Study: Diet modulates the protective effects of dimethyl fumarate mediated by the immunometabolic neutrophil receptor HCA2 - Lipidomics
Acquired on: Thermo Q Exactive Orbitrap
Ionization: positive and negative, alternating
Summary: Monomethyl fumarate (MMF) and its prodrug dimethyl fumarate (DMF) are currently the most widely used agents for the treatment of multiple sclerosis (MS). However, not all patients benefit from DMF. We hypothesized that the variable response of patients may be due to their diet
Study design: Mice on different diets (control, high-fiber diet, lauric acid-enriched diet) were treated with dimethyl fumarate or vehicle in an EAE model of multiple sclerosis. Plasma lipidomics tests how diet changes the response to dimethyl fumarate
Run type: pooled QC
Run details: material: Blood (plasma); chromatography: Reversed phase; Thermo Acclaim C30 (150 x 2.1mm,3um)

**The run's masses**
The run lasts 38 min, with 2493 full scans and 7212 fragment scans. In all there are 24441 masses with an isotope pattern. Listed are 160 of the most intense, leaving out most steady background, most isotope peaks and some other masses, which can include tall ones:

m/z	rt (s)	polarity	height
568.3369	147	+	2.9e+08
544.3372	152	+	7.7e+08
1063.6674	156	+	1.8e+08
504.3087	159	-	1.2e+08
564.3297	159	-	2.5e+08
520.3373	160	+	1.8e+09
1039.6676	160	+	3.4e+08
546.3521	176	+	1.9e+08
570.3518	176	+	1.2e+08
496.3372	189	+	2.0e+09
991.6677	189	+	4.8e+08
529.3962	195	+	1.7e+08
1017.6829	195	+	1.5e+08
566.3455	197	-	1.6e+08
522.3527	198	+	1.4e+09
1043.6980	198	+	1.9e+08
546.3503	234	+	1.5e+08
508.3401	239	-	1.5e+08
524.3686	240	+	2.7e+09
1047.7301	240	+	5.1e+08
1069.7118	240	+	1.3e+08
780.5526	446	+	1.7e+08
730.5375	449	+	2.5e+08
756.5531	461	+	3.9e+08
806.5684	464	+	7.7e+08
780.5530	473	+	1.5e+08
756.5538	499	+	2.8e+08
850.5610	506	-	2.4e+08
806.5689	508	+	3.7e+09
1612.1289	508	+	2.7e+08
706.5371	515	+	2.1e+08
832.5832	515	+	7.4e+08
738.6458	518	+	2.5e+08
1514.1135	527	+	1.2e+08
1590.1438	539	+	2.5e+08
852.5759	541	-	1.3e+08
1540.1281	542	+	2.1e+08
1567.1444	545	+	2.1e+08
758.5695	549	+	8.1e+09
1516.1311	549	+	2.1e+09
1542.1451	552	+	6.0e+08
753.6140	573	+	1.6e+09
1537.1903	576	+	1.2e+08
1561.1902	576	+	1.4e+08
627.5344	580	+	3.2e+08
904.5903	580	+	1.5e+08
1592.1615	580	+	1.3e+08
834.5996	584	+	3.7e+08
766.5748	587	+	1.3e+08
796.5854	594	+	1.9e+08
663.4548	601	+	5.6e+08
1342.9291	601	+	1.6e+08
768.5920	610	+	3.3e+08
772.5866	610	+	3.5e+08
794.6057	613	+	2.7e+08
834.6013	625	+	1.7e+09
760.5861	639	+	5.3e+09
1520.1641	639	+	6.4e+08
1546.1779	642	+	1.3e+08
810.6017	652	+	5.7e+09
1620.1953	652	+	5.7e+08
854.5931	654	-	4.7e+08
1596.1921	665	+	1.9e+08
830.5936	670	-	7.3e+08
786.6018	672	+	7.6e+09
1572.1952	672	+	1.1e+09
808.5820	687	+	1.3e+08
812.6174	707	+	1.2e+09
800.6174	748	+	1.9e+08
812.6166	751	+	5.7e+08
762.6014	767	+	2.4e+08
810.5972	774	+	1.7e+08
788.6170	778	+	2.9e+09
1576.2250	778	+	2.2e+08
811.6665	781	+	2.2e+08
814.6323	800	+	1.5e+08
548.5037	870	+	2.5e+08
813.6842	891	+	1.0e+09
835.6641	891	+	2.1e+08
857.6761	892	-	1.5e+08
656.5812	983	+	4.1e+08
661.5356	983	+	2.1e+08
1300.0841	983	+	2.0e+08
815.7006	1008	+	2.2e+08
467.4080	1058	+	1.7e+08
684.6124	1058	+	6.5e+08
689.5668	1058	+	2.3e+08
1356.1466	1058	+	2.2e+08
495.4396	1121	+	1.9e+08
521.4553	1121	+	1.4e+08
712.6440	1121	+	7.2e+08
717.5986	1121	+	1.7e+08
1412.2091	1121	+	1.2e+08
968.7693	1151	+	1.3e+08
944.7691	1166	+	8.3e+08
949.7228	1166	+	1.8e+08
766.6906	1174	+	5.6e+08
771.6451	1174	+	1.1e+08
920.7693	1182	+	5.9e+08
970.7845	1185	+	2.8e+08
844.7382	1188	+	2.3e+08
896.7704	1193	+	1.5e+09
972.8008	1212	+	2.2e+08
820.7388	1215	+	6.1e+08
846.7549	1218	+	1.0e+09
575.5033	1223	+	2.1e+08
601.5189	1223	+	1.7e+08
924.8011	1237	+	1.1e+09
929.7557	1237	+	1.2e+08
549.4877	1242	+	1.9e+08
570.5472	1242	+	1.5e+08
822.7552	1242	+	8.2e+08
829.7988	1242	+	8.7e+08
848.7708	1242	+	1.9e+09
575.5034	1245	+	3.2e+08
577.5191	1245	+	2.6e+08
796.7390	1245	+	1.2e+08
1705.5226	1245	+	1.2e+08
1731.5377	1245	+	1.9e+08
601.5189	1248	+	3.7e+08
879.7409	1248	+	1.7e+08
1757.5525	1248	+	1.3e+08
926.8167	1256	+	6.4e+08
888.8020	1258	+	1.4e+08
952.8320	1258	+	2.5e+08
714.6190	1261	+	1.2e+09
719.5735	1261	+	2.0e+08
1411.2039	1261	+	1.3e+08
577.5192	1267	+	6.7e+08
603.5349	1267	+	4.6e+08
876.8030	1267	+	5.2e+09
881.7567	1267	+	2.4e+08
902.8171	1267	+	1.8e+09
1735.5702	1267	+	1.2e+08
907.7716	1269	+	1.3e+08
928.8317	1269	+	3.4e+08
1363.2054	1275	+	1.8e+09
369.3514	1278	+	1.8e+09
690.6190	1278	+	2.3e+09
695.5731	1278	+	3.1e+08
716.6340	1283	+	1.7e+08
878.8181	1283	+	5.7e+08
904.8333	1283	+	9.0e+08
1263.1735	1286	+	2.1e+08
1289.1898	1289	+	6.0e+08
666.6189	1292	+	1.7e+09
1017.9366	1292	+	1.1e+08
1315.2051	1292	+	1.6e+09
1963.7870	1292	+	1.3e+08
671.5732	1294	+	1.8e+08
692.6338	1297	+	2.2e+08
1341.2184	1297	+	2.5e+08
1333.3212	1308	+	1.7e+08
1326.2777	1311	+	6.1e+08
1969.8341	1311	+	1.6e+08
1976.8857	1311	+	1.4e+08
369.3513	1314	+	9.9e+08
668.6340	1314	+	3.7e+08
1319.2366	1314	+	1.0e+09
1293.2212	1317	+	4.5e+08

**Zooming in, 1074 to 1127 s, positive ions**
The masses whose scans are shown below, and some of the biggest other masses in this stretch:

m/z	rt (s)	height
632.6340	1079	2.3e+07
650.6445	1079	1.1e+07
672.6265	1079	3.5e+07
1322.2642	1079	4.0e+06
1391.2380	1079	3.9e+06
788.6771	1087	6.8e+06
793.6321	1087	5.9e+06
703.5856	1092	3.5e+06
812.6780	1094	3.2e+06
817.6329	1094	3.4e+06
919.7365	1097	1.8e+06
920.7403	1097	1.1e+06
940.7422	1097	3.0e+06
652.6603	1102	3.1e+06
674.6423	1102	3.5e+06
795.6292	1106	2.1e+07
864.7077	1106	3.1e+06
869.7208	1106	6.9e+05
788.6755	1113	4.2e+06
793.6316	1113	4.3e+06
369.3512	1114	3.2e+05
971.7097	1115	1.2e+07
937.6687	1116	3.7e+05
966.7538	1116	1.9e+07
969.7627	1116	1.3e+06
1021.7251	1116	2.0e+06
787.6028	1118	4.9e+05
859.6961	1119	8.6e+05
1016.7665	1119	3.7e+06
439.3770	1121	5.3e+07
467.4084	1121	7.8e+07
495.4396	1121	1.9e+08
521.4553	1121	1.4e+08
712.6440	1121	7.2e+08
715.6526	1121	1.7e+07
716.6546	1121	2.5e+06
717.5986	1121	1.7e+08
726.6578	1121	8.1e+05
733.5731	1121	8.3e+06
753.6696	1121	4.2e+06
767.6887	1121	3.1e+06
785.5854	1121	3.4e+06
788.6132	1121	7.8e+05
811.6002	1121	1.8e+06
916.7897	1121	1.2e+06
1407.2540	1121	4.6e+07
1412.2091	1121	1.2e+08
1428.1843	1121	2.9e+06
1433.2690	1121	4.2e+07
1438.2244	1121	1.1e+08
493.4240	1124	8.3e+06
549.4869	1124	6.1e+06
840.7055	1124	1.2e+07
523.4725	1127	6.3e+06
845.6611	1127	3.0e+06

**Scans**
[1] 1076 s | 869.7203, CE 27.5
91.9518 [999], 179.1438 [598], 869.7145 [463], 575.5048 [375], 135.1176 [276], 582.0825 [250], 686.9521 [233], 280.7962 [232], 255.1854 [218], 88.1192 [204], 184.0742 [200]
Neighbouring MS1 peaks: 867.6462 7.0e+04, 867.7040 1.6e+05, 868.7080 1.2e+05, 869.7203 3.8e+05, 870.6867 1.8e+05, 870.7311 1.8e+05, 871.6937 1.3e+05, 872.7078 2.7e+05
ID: Ion formula probably C55H97O7+. This ion alone may not settle the call. Some main peaks are unassigned, so the spectrum may be mixed.

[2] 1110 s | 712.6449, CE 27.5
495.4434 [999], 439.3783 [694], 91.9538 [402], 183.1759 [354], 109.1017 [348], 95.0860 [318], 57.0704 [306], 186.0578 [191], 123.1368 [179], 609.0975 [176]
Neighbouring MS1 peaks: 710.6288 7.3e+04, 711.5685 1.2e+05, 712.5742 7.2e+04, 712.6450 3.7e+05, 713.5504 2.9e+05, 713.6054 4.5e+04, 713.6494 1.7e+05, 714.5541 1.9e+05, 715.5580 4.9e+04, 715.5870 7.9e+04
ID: Level 3: TG 40:0 | C43H82O6 | [M+NH4]+.
Peak assignments: 57.0704 C4H9+ | 95.0860 C7H11+ | 109.1017 C8H13+ | 183.1759 C12H23O+ | 439.3783 C27H51O4+ | 495.4434 C31H59O4+

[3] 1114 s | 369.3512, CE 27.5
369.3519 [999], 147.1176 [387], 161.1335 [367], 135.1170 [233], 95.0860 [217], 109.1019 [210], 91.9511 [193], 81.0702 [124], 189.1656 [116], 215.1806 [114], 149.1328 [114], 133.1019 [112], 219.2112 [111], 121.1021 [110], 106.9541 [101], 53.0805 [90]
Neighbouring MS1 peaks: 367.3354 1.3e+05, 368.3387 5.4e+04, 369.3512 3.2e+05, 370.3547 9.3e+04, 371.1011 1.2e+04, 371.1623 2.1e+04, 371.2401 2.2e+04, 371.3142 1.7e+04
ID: Ion formula C27H45+; adduct and structure open. (p = 1.00). Likely class: Steroids and steroid derivatives.
Structure candidates, most likely first: Cholestan-3-One, CC(C)CCCC(C)C1CCC2C3CCC4CC(=O)CCC4(C)C3CCC12C as [M+H-H2O]+ 14% | 5-beta-cholestan-3-beta,6-beta-diol, CC(C)CCCC(C)C1CCC2C3CC(O)C4CC(O)CCC4(C)C3CCC12C as [M+H-2H2O]+ 5% | CC(C)CCCC(C)C1CCC2C3CCC4CC(O)CC(O)C4(C)C3CCC12C as [M+H-2H2O]+ 5% | 5alpha-Hydroxycholesterol, CC(C)CCCC(C)C1CCC2C3CCC4(O)CC(O)CCC4(C)C3CCC12C as [M+H-2H2O]+ 3% | 5beta-cholestane-3alpha,7alpha-diol, CC(C)CCCC(C)C1CCC2C3C(O)CC4CC(O)CCC4(C)C3CCC12C as [M+H-2H2O]+ 3% | something else 70%
Peak assignments: 81.0702 C6H9+ | 95.0860 C7H11+ | 109.1019 C8H13+ | 121.1021 C9H13+ | 133.1019 C10H13+ | 135.1170 C10H15+ | 147.1176 C11H15+ | 149.1328 C11H17+ | 161.1335 C12H17+ | 189.1656 C14H21+ | 215.1806 C16H23+ | 219.2112 C16H27+ | 369.3519 precursor

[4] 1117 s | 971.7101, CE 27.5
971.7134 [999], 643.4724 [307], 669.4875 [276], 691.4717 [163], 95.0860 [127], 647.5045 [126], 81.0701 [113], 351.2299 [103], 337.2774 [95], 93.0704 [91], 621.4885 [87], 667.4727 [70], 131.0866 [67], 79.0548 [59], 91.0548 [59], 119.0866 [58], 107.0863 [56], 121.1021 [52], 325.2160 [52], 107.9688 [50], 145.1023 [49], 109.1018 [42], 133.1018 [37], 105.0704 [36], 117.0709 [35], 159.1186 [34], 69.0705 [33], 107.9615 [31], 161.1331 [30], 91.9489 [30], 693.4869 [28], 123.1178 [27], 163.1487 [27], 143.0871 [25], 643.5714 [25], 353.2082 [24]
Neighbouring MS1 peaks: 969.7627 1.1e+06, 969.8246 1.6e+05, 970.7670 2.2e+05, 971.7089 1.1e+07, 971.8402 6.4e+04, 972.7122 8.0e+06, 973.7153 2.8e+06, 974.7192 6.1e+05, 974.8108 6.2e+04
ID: Ion formula probably C63H96NaO6+.
Peak assignments: 69.0705 C5H9+ | 79.0548 C6H7+ | 81.0701 C6H9+ | 91.0548 C7H7+ | 93.0704 C7H9+ | 95.0860 C7H11+ | 105.0704 C8H9+ | 107.0863 C8H11+ | 109.1018 C8H13+ | 117.0709 C9H9+ | 119.0866 C9H11+ | 121.1021 C9H13+ | 123.1178 C9H15+ | 131.0866 C10H11+ | 133.1018 C10H13+ | 143.0871 C11H11+ | 145.1023 C11H13+ | 159.1186 C12H15+ | 161.1331 C12H17+ | 163.1487 C12H19+ | 337.2774 C21H37O3+ | 351.2299 C22H32NaO2+ | 353.2082 C21H30NaO3+ | 643.5714 C42H75O4+ | 971.7134 precursor

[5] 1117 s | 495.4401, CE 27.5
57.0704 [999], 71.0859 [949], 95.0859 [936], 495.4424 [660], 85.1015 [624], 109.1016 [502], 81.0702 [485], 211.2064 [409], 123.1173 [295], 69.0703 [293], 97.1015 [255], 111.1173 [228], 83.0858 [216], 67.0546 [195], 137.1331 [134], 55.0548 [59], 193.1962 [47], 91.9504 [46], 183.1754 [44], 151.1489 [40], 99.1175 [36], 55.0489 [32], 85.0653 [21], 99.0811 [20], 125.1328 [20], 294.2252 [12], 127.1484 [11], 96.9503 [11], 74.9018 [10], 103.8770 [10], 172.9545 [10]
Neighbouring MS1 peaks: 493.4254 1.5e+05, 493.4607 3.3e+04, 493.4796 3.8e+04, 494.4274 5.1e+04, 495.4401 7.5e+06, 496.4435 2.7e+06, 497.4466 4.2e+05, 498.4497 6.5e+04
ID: Ion formula probably C31H59O4+.
Peak assignments: 55.0548 C4H7+ | 57.0704 C4H9+ | 67.0546 C5H7+ | 69.0703 C5H9+ | 71.0859 C5H11+ | 81.0702 C6H9+ | 83.0858 C6H11+ | 85.1015 C6H13+ | 95.0859 C7H11+ | 97.1015 C7H13+ | 109.1016 C8H13+ | 111.1173 C8H15+ | 123.1173 C9H15+ | 137.1331 C10H17+ | 183.1754 C12H23O+ | 193.1962 C14H25+ | 211.2064 C14H27O+ | 495.4424 precursor

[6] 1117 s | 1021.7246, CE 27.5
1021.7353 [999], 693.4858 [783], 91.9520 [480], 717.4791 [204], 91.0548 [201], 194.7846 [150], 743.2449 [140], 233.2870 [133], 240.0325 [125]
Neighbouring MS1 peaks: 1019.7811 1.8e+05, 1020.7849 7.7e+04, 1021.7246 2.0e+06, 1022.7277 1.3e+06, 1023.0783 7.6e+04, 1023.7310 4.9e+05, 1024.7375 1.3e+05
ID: Ion formula C67H98NaO6+; adduct and structure open. This ion alone may not settle the call.

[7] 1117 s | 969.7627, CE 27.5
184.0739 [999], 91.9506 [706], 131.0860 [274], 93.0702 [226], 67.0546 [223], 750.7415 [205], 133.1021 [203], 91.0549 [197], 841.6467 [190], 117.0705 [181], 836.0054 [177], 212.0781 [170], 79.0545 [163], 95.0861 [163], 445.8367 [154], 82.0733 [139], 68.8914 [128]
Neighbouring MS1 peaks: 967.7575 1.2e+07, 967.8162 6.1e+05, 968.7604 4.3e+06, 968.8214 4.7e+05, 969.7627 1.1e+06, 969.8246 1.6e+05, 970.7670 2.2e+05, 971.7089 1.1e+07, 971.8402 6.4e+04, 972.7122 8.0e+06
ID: By mass alone: 133.1021 C10H13+, 131.0860 C10H11+, 117.0705 C9H9+, 95.0861 C7H11+, 93.0702 C7H9+, 91.0549 C7H7+, 79.0545 C6H7+, 67.0546 C5H7+. Often a marker: 91.0549 (benzyl or tropylium); isomers are possible.

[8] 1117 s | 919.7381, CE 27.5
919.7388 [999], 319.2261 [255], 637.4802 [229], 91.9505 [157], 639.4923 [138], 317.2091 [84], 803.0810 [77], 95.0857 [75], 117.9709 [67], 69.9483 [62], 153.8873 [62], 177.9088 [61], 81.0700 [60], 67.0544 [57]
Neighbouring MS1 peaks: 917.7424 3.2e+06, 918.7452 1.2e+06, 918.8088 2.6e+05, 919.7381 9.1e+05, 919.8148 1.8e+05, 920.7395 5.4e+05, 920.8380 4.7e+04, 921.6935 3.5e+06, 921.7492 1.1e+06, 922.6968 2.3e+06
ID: Ion formula probably C57H100NaO7+.
Peak assignments: 67.0544 C5H7+ | 81.0700 C6H9+ | 95.0857 C7H11+ | 317.2091 C18H30NaO3+ | 637.4802 C39H66NaO5+ | 919.7388 precursor

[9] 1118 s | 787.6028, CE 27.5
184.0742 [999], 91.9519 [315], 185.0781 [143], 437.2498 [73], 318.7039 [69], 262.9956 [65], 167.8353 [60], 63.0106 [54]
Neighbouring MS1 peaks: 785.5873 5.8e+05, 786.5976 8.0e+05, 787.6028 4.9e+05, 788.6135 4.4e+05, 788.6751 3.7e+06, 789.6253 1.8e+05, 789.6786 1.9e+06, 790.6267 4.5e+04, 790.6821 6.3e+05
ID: Ion formula probably C44H85NO8P+. The selected precursor is its M+1 isotope peak. (p = 0.86)

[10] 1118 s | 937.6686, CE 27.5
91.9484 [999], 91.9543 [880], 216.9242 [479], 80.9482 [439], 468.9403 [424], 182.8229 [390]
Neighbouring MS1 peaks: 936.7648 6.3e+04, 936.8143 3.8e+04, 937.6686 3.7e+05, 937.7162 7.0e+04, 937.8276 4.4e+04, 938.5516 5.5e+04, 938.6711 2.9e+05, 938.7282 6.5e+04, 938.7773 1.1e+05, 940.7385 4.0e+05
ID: Ion formula probably C59H94KO6+. This ion alone may not settle the call. Some main peaks are unassigned, so the spectrum may be mixed.

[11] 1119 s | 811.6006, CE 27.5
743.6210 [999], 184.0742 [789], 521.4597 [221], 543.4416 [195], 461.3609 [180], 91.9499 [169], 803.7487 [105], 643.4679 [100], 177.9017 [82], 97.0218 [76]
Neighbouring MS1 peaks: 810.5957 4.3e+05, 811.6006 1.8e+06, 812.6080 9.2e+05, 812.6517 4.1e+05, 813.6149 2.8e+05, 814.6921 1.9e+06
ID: Ion formula probably C46H85NO8P+. The selected precursor is its M+1 isotope peak.

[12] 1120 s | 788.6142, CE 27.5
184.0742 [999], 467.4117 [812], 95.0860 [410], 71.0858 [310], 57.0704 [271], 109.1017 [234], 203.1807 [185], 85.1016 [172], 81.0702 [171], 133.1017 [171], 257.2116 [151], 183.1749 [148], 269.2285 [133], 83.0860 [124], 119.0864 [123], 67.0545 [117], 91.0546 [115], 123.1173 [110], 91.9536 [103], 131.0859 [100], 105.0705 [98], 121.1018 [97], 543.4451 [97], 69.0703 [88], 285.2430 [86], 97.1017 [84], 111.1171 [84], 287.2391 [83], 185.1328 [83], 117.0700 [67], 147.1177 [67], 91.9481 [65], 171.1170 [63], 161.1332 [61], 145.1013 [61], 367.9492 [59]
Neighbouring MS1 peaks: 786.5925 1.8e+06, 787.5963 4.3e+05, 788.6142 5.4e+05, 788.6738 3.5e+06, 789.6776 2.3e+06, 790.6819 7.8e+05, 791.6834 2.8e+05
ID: Ion formula probably C44H87NO8P+. This scan alone may not settle the call. (p = 0.70) The spectrum may be mixed.
Peak assignments: 57.0704 C4H9+ | 67.0545 C5H7+ | 69.0703 C5H9+ | 71.0858 C5H11+ | 81.0702 C6H9+ | 83.0860 C6H11+ | 85.1016 C6H13+ | 91.0546 C7H7+ | 95.0860 C7H11+ | 97.1017 C7H13+ | 105.0705 C8H9+ | 109.1017 C8H13+ | 111.1171 C8H15+ | 117.0700 C9H9+ | 119.0864 C9H11+ | 121.1018 C9H13+ | 123.1173 C9H15+ | 131.0859 C10H11+ | 133.1017 C10H13+ | 145.1013 C11H13+ | 147.1177 C11H15+ | 161.1332 C12H17+ | 171.1170 C13H15+ | 183.1749 C12H23O+ | 184.0742 C5H15NO4P+ | 185.1328 C14H17+ | 203.1807 C15H23+ | 257.2116 C15H29O3+ | 269.2285 C20H29+ | 285.2430 C17H33O3+ | 287.2391 C20H31O+ | 467.4117 C29H55O4+

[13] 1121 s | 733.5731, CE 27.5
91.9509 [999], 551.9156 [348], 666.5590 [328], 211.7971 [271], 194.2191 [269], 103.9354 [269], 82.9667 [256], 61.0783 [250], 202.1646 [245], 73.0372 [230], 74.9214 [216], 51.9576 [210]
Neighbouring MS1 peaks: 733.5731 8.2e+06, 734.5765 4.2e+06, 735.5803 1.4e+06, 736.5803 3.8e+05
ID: Appears at about the same time as scan 2, and together they fit one molecule, C43H82O6, as [M+NH4]+ there and [M+K]+ here. The ion is then C43H82KO6+.

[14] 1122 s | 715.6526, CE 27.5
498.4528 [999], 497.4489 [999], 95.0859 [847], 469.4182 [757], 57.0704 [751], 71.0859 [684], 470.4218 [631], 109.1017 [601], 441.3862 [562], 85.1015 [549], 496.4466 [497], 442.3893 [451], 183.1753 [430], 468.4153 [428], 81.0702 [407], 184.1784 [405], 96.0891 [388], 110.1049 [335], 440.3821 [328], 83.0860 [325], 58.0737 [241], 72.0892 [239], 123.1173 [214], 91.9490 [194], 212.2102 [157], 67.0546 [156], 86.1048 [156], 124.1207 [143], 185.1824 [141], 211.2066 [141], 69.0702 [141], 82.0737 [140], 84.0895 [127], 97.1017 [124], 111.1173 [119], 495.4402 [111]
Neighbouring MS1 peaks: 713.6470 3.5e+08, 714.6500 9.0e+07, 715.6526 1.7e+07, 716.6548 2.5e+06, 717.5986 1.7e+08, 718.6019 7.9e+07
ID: By mass alone: 123.1173 C9H15+, 111.1173 C8H15+, 109.1017 C8H13+, 97.1017 C7H13+, 95.0859 C7H11+, 85.1015 C6H13+, 83.0860 C6H11+, 81.0702 C6H9+, 71.0859 C5H11+, 69.0702 C5H9+, 67.0546 C5H7+, 57.0704 C4H9+.

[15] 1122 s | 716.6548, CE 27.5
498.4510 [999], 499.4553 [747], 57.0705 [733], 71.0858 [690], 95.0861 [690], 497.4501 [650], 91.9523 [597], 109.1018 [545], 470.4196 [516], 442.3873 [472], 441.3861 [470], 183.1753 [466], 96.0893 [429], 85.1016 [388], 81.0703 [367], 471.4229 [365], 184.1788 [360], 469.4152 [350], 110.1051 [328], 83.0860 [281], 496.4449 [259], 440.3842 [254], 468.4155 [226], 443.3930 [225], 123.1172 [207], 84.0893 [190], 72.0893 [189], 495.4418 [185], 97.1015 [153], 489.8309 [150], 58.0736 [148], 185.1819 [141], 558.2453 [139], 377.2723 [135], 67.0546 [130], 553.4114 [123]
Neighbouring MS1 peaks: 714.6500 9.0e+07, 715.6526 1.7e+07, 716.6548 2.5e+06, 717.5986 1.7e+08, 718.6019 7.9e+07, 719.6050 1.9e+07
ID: Candidate ion formulas, none certain: C46H86NO4+, score 0.65. If C46H86NO4+: fragments: 499.4553 C34H59O2+, 498.4510 C30H60NO4+, 495.4418 C31H59O4+, 471.4229 C32H55O2+, 470.4196 C28H56NO4+, 183.1753 C12H23O+, 123.1172 C9H15+, 109.1018 C8H13+, 97.1015 C7H13+, 95.0861 C7H11+, 85.1016 C6H13+, 83.0860 C6H11+, 81.0703 C6H9+, 71.0858 C5H11+, 67.0546 C5H7+, 57.0705 C4H9+.

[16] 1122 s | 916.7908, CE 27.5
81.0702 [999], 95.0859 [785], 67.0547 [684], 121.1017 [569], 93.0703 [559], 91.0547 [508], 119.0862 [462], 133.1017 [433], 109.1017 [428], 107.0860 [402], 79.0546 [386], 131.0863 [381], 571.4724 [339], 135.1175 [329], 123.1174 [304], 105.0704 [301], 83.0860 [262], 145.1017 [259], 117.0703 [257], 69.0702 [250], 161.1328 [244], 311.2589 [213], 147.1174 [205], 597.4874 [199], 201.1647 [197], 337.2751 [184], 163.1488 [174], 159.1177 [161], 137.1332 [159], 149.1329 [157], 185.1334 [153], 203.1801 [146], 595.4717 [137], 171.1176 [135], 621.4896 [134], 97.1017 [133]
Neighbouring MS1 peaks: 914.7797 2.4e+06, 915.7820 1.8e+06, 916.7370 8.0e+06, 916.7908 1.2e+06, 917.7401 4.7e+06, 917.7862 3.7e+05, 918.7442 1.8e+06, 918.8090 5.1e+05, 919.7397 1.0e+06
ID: Ion formula probably C57H104NO7+. The spectrum may be mixed.

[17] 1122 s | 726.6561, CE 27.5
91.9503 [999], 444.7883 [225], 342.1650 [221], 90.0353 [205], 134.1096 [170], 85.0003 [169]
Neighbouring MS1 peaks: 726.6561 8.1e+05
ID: Ion formula probably C44H88NO6+. This scan alone may not settle the call. Some main peaks are unassigned, so the spectrum may be mixed.

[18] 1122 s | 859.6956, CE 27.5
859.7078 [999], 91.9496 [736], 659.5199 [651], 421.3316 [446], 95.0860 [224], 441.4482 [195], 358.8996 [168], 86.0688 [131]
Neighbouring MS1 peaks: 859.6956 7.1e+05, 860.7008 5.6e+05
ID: Ion formula probably C51H96NaO8+. This ion alone may not settle the call.

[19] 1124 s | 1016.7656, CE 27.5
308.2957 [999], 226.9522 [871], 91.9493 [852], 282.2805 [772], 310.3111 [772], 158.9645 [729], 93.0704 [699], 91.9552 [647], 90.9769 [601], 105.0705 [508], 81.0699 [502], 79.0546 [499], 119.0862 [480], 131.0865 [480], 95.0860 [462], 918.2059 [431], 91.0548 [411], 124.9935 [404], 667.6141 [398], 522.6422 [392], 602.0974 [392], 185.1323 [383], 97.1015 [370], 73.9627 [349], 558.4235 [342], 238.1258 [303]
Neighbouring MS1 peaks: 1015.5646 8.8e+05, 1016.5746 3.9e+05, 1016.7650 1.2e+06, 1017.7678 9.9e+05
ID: Ion formula C67H102NO6+; adduct and structure open. (p = 0.96). Likely class: Glycerolipids. This scan alone may not settle the call.
Peak assignments: 79.0546 C6H7+ | 81.0699 C6H9+ | 91.0548 C7H7+ | 93.0704 C7H9+ | 95.0860 C7H11+ | 97.1015 C7H13+ | 105.0705 C8H9+ | 119.0862 C9H11+ | 131.0865 C10H11+ | 185.1323 C14H17+ | 282.2805 C18H36NO+ | 308.2957 C20H38NO+ | 310.3111 C20H40NO+

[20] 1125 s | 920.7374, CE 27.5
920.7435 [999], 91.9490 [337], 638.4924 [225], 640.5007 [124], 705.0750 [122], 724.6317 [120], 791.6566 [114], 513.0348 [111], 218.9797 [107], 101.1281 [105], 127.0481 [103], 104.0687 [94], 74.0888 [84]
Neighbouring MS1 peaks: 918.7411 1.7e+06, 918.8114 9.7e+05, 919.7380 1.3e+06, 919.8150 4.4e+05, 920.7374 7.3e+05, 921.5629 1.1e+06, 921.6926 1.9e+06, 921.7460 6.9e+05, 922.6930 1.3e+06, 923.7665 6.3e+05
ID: Ion formula C57H100NaO7+; adduct and structure open. The selected precursor is its M+1 isotope peak.

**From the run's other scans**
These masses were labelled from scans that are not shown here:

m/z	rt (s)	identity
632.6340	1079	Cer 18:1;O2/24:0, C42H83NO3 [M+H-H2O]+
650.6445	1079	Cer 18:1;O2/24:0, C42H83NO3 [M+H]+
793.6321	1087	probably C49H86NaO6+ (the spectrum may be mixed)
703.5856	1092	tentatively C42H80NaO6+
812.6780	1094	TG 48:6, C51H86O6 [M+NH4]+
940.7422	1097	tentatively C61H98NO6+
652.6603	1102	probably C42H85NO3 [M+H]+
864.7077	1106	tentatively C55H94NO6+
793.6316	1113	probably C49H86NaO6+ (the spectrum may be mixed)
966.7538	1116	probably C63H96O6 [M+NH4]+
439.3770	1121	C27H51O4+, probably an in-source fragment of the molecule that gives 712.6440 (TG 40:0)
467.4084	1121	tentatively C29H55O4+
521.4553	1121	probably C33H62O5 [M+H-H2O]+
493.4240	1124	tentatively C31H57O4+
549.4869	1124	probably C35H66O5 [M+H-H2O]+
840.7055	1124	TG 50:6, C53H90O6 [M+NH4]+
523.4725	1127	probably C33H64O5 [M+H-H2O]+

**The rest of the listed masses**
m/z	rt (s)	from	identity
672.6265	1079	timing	probably [M+Na]+ of the molecule that gives 650.6445 (Cer 18:1;O2/24:0)
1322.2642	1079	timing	probably [2M+Na]+ of the molecule that gives 650.6445 (Cer 18:1;O2/24:0)
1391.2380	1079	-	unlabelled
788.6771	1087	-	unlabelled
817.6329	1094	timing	probably [M+Na]+ of the molecule that gives 812.6780 (TG 48:6)
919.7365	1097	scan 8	tentatively C57H100NaO7+
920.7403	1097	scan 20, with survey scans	probably an isotope peak of 919.7365
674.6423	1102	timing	probably [M+Na]+ of the molecule that gives 652.6603 (C42H85NO3)
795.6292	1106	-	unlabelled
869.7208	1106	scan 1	tentatively C55H97O7+ (the spectrum may be mixed)
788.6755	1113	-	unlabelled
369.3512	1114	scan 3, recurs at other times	C27H45+ (perhaps background, or a peak's tail)
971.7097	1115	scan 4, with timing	probably [M+Na]+ of the molecule that gives 966.7538 (C63H96O6)
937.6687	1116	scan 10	tentatively C59H94KO6+ (the spectrum may be mixed)
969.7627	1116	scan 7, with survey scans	probably an isotope peak of 966.7538
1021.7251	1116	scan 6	probably C67H98NaO6+
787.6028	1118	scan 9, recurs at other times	perhaps an isotope peak of C44H85NO8P+ (perhaps background, or a peak's tail)
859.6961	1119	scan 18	tentatively C51H96NaO8+
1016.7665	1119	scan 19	probably C67H102NO6+
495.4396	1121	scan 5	tentatively C31H59O4+
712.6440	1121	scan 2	TG 40:0, C43H82O6 [M+NH4]+
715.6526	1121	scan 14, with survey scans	probably an isotope peak of 712.6440
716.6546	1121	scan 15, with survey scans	probably an isotope peak of 712.6440
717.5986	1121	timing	probably [M+Na]+ of the molecule that gives 712.6440 (TG 40:0)
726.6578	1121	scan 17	tentatively C44H88NO6+ (the spectrum may be mixed)
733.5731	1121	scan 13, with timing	probably [M+K]+ of the molecule that gives 712.6440 (TG 40:0)
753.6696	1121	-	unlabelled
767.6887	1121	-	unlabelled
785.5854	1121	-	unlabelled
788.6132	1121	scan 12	tentatively C44H87NO8P+ (the spectrum may be mixed)
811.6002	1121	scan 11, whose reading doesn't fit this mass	unlabelled
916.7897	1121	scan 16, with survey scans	probably an isotope peak of 914.7796
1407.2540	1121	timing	probably [2M+NH4]+ of the molecule that gives 712.6440 (TG 40:0)
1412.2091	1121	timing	probably [2M+Na]+ of the molecule that gives 712.6440 (TG 40:0)
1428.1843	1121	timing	probably [2M+K]+ of the molecule that gives 712.6440 (TG 40:0)
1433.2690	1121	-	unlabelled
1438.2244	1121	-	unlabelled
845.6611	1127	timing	probably [M+Na]+ of the molecule that gives 840.7055 (TG 50:6)

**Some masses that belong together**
- At 1079 s, 3 masses probably come from one molecule, Cer 18:1;O2/24:0 (C42H83NO3): 650.6445 [M+H]+, 672.6265 [M+Na]+ and 1322.2642 [2M+Na]+.
- At 1094 s, 2 masses probably come from one molecule, TG 48:6 (C51H86O6): 812.6780 [M+NH4]+ and 817.6329 [M+Na]+.
- At 1102 s, 2 masses probably come from one molecule, C42H85NO3: 652.6603 [M+H]+ and 674.6423 [M+Na]+.
- At 1116 s, 2 masses probably come from one molecule, C63H96O6: 966.7538 [M+NH4]+ and 971.7097 [M+Na]+.
- At 1121 s, 7 masses probably come from one molecule, TG 40:0 (C43H82O6): 712.6440 [M+NH4]+, 717.5986 [M+Na]+, 733.5731 [M+K]+, 1412.2091 [2M+Na]+, 1407.2540 [2M+NH4]+, 1428.1843 [2M+K]+ and 439.3770 fragment.
- At 1124 s, 2 masses probably come from one molecule, TG 50:6 (C53H90O6): 840.7055 [M+NH4]+ and 845.6611 [M+Na]+.